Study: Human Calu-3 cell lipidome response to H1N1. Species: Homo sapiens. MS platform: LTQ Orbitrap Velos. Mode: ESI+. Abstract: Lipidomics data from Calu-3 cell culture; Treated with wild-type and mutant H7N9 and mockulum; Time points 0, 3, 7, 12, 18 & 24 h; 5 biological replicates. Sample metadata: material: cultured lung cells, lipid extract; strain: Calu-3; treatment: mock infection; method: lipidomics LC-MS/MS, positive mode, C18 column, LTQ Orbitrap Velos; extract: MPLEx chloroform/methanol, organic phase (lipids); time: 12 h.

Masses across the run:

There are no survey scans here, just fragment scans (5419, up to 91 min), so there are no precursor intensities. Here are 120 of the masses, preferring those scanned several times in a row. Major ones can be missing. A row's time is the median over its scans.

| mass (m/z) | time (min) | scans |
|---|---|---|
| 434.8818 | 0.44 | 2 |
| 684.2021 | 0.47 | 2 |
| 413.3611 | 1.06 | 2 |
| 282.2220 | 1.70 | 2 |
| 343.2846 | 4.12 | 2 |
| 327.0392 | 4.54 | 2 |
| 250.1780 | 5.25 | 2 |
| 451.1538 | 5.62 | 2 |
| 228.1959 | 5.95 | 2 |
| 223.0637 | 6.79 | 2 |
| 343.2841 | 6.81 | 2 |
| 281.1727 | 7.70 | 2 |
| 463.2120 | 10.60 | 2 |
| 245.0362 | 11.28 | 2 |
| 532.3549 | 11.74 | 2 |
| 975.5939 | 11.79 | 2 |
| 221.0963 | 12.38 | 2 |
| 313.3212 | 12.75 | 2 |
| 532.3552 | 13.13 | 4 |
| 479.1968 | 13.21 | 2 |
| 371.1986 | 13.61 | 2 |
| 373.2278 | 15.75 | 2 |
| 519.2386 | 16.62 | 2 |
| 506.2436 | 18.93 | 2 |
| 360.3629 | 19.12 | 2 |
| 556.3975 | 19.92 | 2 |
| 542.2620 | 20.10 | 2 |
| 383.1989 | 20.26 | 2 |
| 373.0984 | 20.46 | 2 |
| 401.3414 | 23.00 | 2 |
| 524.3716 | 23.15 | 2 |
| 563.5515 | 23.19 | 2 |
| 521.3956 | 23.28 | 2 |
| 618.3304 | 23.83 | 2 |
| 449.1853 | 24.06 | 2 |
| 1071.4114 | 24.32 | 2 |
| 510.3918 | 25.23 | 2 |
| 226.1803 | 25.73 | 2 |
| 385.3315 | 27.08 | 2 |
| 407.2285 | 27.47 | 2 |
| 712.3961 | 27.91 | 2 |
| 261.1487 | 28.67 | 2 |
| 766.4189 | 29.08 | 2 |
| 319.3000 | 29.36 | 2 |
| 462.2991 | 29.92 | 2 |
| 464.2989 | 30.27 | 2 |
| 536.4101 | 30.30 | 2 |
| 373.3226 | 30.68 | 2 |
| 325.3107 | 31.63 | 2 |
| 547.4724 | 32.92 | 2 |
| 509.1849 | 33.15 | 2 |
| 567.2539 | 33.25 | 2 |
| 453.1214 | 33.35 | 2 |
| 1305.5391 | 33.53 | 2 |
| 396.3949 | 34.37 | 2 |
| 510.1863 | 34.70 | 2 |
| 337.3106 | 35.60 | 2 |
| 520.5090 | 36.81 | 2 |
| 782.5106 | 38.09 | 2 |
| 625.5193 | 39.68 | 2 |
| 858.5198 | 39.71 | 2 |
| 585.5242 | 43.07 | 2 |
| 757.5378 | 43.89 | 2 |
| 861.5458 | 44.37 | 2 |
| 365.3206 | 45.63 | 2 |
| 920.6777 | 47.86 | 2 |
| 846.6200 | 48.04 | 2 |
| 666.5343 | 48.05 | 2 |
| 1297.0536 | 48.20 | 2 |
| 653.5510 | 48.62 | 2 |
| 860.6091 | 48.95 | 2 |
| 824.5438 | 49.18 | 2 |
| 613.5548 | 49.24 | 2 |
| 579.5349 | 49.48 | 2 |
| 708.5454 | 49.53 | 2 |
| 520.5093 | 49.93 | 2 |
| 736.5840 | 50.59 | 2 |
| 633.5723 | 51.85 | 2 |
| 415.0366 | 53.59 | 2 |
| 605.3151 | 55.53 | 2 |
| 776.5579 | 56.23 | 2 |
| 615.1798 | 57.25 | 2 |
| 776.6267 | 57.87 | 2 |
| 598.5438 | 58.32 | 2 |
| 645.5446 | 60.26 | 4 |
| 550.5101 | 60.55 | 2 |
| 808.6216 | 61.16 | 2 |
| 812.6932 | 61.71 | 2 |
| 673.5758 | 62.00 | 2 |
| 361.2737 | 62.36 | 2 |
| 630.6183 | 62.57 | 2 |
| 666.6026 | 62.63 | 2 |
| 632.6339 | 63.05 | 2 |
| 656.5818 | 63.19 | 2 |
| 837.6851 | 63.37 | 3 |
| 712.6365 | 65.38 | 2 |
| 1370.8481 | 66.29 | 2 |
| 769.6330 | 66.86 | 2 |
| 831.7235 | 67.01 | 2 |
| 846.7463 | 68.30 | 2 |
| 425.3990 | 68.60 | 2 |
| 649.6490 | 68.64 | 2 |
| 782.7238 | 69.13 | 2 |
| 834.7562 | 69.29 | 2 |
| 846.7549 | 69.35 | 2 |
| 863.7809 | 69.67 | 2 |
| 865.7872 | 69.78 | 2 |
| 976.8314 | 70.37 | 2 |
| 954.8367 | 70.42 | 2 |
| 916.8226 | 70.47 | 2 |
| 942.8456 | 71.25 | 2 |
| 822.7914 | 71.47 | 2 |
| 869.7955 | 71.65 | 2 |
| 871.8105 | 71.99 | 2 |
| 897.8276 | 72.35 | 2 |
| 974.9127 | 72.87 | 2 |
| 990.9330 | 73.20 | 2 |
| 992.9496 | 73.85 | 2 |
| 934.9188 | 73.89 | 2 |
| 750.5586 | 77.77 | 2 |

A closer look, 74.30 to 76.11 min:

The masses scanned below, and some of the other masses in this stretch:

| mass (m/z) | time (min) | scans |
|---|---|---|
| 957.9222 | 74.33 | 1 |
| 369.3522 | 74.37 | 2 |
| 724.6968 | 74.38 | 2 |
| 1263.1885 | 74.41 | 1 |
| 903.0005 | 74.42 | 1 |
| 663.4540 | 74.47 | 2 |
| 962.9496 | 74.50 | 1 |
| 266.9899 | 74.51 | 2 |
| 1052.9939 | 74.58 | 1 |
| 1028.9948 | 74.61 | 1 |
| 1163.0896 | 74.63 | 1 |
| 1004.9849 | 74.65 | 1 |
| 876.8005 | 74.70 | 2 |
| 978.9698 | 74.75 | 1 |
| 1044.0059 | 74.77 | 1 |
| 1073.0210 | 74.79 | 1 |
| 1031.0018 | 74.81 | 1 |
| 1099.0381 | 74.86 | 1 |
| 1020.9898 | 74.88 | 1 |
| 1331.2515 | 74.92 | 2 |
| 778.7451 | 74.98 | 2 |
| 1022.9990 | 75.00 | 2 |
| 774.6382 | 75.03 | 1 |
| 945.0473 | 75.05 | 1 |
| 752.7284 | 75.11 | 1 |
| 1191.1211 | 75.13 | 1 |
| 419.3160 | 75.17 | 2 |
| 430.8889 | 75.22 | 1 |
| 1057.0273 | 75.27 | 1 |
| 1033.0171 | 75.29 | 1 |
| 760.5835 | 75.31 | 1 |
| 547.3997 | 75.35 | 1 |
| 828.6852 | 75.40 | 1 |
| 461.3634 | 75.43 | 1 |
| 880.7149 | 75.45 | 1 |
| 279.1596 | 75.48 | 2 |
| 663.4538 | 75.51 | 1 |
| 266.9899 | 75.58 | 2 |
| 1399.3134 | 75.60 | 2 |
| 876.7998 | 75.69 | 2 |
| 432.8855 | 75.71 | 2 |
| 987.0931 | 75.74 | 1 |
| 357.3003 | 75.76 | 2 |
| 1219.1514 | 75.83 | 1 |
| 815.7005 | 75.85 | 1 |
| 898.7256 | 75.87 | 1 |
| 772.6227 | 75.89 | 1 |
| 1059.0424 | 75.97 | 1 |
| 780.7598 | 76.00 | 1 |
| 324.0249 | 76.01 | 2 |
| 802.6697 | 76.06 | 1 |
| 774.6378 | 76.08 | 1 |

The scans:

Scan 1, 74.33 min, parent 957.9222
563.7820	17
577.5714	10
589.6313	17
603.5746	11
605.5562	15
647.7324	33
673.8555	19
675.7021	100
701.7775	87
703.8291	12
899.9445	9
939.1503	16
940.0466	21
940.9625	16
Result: Ion formula probably C63H121O5+.

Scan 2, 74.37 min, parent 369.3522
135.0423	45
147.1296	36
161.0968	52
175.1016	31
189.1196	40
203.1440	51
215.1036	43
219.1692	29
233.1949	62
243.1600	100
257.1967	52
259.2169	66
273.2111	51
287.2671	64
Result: The ion is C27H45+. This scan alone may not settle the call. Much of the strong signal is not assigned to this ion.

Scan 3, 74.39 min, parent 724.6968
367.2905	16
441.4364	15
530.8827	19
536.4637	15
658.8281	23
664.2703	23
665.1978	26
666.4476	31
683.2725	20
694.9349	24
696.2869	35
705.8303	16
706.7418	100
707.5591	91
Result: Ion formula probably C49H90NO2+. This scan alone may not settle the call.

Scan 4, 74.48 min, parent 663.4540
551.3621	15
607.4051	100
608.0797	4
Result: The ion is C42H64O4P+. This scan alone may not settle the call.

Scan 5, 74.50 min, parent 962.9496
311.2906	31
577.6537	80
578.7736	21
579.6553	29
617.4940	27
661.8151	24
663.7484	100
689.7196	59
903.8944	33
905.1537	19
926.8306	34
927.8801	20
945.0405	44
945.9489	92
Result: Ion formula probably C62H124NO5+. This scan alone may not settle the call.

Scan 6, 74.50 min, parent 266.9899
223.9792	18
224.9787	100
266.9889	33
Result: Likely inorganic or metal-containing ion. Confidence 0.80.

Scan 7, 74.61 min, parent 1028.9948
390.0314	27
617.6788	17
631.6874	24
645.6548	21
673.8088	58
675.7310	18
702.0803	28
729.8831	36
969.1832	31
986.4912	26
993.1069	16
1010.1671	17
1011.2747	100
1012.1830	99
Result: Ion formula probably C67H130NO5+. This scan alone may not settle the call.

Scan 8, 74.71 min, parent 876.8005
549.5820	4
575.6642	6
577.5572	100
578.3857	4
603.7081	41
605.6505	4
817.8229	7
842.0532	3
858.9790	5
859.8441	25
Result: Ion formula probably C55H106NO6+.
Peaks:
  577.5572 = C38H73O3+

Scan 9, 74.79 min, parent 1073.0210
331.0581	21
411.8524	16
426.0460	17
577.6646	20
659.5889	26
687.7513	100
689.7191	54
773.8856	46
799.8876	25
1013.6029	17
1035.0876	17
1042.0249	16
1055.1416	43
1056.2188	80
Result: Ion formula probably C69H134NO6+.

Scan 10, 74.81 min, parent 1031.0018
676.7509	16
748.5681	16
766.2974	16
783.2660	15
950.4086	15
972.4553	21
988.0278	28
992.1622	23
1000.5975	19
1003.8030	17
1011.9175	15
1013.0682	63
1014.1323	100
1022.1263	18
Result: Ion formula probably C67H130NO5+. What was isolated is the M+2 isotope of that ion.

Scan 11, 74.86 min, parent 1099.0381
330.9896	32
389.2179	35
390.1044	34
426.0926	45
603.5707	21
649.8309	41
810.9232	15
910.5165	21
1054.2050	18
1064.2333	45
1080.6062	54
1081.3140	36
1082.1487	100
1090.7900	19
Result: Ion formula probably C71H136NO6+.

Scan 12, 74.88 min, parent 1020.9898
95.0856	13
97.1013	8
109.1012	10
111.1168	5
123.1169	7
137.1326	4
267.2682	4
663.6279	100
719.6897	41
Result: Level 3: TG 62:0 | C65H126O6 | [M+NH4]+.
Peaks:
  95.0856 = C7H11+
  97.1013 = C7H13+
  109.1012 = C8H13+
  111.1168 = C8H15+
  123.1169 = C9H15+
  663.6279 = C43H83O4+
  719.6897 = C47H91O4+

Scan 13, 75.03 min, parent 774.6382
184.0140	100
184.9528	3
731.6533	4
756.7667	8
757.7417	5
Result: Ion formula probably C44H89NO7P+. This scan alone may not settle the call. Confidence 0.70.

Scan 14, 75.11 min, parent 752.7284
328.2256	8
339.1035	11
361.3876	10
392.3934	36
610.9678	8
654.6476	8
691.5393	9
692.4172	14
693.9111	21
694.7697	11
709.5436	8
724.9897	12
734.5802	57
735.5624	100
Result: Ion formula probably C51H94NO2+.

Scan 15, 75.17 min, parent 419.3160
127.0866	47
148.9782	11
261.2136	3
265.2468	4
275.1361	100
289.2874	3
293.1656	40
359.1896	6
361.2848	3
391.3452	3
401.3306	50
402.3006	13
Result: Ion formula probably C26H43O4+. This scan alone may not settle the call. Much of the strong signal is not assigned to this ion.

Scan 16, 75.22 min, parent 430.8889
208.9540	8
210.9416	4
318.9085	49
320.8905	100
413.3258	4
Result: Likely inorganic or metal-containing ion. This scan alone may not settle the call. Confidence 0.78.

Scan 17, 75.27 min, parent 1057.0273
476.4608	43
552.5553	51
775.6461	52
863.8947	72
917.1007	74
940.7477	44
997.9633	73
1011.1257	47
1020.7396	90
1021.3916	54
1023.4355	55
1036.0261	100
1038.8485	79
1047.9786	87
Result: Ion formula probably C69H134NO5+. This scan alone may not settle the call.

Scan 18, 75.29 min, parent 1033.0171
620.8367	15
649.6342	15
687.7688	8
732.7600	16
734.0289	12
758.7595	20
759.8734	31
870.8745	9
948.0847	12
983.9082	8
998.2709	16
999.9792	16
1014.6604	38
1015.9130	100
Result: Ion formula probably C67H132NO5+. What was isolated is the M+2 isotope of that ion.

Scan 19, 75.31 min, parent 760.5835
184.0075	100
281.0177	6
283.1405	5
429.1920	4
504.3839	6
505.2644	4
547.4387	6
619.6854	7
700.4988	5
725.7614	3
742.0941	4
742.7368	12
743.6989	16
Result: Ion formula probably C42H83NO8P+. Confidence 0.80. Class: Glycerophospholipids.

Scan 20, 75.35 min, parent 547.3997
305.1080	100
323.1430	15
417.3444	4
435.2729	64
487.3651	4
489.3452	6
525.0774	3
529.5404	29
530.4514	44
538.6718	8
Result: The ion is C33H55O6+. This scan alone may not settle the call. Much of the strong signal is not assigned to this ion.

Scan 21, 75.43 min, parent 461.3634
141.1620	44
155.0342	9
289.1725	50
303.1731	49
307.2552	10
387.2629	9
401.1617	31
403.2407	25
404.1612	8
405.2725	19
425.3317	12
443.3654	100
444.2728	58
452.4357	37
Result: Ion formula probably C29H49O4+. This scan alone may not settle the call. Much of the strong signal is not assigned to this ion.

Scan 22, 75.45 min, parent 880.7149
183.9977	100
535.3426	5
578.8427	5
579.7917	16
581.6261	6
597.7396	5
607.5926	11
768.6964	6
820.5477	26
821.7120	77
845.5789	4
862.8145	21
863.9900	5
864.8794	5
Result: Ion formula probably C52H99NO7P+. Another ion of the same compound would help confirm this.

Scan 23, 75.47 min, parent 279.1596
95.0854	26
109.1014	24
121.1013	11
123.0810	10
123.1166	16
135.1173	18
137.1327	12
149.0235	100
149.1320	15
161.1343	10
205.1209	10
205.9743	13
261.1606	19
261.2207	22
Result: Likely formula C16H22O4 ([M+H]+, ion C16H23O4+). Confidence 0.84. Class: Benzene and substituted derivatives.
Possible structures for C16H22O4 [M+H]+ (probability):
  Dibutyl phthalate, CCCCOC(=O)c1ccccc1C(=O)OCCCC, p=0.10
  Diisobutyl phthalate, CC(C)COC(=O)c1ccccc1C(=O)OCC(C)C, p=0.03
  not listed, p=0.87
Peaks:
  95.0854 = C7H11+
  109.1014 = C8H13+
  121.1013 = C9H13+
  123.0810 = C8H11O+
  123.1166 = C9H15+
  135.1173 = C10H15+
  137.1327 = C10H17+
  149.0235 = C8H5O3+
  149.1320 = C11H17+

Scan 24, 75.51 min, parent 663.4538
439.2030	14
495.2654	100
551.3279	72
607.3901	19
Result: [M+H]+ of C42H63O4P, probably Tris(2,4-di-tert-butylphenyl)phosphate, CC(C)(C)c1ccc(OP(=O)(Oc2ccc(C(C)(C)C)cc2C(C)(C)C)Oc2ccc(C(C)(C)C)cc2C(C)(C)C)c(C(C)(C)C)c1. Confidence 0.80. Class: Organic phosphoric acids and derivatives.
Possible structures for C42H63O4P [M+H]+ (probability):
  Tris(2,4-di-tert-butylphenyl)phosphate, CC(C)(C)c1ccc(OP(=O)(Oc2ccc(C(C)(C)C)cc2C(C)(C)C)Oc2ccc(C(C)(C)C)cc2C(C)(C)C)c(C(C)(C)C)c1, p=0.80
  tris(3,5-ditert-butylphenyl) phosphate, CC(C)(C)c1cc(OP(=O)(Oc2cc(C(C)(C)C)cc(C(C)(C)C)c2)Oc2cc(C(C)(C)C)cc(C(C)(C)C)c2)cc(C(C)(C)C)c1, p=0.04
  not listed, p=0.16
Peaks:
  439.2030 = C26H32O4P+
  495.2654 = C30H40O4P+
  551.3279 = C34H48O4P+
  607.3901 = C38H56O4P+

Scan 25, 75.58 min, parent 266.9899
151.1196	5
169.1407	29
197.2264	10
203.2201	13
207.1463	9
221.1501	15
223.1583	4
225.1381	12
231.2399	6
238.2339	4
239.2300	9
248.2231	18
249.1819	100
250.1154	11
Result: Likely inorganic or metal-containing ion. This scan alone may not settle the call. Confidence 0.78.

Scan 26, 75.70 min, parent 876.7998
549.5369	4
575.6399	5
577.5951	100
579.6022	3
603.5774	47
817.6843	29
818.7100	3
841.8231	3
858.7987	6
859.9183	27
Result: Ion formula probably C55H106NO6+.

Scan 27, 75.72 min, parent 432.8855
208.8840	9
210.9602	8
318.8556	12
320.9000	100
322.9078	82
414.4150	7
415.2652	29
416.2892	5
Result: Likely inorganic or metal-containing ion. This scan alone may not settle the call. Confidence 0.78.

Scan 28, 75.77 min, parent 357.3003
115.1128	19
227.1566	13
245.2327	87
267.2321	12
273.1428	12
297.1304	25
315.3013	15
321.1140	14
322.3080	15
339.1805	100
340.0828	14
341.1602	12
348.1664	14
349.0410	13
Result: Ion formula probably C21H41O4+.

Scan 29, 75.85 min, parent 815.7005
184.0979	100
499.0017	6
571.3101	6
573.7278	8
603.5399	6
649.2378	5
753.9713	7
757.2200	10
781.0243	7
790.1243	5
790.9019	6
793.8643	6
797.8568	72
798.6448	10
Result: Tentatively the lipid SM 42:1;O2 (C47H95N2O6P, [M+H]+). Confidence 0.58.

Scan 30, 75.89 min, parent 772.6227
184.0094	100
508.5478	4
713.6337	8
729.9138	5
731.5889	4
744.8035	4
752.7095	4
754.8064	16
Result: Ion formula probably C44H87NO7P+.

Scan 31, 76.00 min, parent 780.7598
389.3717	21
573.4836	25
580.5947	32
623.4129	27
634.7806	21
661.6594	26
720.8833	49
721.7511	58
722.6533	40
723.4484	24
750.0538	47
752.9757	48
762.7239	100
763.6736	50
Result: Ion formula probably C53H98NO2+.

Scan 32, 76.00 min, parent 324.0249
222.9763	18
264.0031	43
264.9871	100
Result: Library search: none. Candidate ion formulas, none certain: C8H16KNO8P+, score 0.12. Losses from the precursor: C2H4O2 to 264.0031.

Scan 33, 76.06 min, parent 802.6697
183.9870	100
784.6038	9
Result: Ion formula probably C46H93NO7P+.

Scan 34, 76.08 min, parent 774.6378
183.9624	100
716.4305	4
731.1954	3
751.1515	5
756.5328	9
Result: The ion is C44H89NO7P+. This scan alone may not settle the call.

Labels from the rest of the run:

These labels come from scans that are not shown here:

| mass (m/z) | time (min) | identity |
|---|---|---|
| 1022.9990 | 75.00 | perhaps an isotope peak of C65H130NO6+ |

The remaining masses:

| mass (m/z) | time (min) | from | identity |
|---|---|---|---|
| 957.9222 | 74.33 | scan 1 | tentatively C63H121O5+ |
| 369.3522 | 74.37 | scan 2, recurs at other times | probably C27H45+ (the spectrum may be mixed) (perhaps background, or a peak's tail) |
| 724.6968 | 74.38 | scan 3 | tentatively C49H90NO2+ |
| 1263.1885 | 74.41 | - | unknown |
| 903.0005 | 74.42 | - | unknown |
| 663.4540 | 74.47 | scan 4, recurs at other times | probably C42H64O4P+ (perhaps background, or a peak's tail) |
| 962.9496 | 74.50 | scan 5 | tentatively C62H124NO5+ |
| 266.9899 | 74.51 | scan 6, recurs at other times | probably an inorganic or metal-containing ion (perhaps background, or a peak's tail) |
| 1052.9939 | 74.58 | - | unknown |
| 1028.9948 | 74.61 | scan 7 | tentatively C67H130NO5+ |
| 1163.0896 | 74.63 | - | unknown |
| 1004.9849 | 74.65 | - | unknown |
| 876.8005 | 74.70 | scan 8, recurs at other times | tentatively C55H106NO6+ (perhaps background, or a peak's tail) |
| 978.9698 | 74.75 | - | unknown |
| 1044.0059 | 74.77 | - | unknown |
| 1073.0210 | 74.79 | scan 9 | tentatively C69H134NO6+ |
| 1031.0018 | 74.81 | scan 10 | perhaps an isotope peak of C67H130NO5+ |
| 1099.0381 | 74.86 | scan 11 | tentatively C71H136NO6+ |
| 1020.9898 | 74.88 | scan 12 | TG 62:0, C65H126O6 [M+NH4]+ |
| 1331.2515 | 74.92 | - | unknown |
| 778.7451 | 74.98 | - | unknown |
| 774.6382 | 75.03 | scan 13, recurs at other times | tentatively C44H89NO7P+ (perhaps background, or a peak's tail) |
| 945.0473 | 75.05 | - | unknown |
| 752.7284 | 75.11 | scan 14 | tentatively C51H94NO2+ |
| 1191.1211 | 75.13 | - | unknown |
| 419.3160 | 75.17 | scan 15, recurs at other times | tentatively C26H43O4+ (the spectrum may be mixed) (perhaps background, or a peak's tail) |
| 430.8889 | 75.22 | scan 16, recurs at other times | probably an inorganic or metal-containing ion (perhaps background, or a peak's tail) |
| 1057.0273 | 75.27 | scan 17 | tentatively C69H134NO5+ |
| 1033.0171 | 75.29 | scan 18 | perhaps an isotope peak of C67H132NO5+ |
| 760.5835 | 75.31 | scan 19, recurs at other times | tentatively C42H83NO8P+ (perhaps background, or a peak's tail) |
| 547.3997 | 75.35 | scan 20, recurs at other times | probably C33H55O6+ (the spectrum may be mixed) (perhaps background, or a peak's tail) |
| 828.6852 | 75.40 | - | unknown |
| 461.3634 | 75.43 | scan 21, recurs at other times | tentatively C29H49O4+ (the spectrum may be mixed) (perhaps background, or a peak's tail) |
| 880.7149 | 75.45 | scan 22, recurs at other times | tentatively C52H99NO7P+ (perhaps background, or a peak's tail) |
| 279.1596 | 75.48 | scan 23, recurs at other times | probably C16H22O4 [M+H]+ (perhaps background, or a peak's tail) |
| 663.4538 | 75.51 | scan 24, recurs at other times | likely Tris(2,4-di-tert-butylphenyl)phosphate, C42H63O4P [M+H]+, usually a lab contaminant (perhaps background, or a peak's tail) |
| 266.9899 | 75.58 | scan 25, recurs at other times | probably an inorganic or metal-containing ion (perhaps background, or a peak's tail) |
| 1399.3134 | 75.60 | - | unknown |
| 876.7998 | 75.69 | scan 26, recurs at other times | tentatively C55H106NO6+ (perhaps background, or a peak's tail) |
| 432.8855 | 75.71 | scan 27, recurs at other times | probably an inorganic or metal-containing ion (perhaps background, or a peak's tail) |
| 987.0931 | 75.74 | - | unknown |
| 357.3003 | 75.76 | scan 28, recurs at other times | tentatively C21H41O4+ (perhaps background, or a peak's tail) |
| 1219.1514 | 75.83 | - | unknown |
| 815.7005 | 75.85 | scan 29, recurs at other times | tentatively SM 42:1;O2, C47H95N2O6P [M+H]+ (perhaps background, or a peak's tail) |
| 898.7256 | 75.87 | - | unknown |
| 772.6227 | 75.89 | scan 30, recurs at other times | tentatively C44H87NO7P+ (perhaps background, or a peak's tail) |
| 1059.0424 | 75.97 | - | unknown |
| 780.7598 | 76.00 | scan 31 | tentatively C53H98NO2+ |
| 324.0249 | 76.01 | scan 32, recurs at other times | unknown (perhaps background, or a peak's tail) |
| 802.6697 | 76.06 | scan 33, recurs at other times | tentatively C46H93NO7P+ (perhaps background, or a peak's tail) |
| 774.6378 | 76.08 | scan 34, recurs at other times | probably C44H89NO7P+ (perhaps background, or a peak's tail) |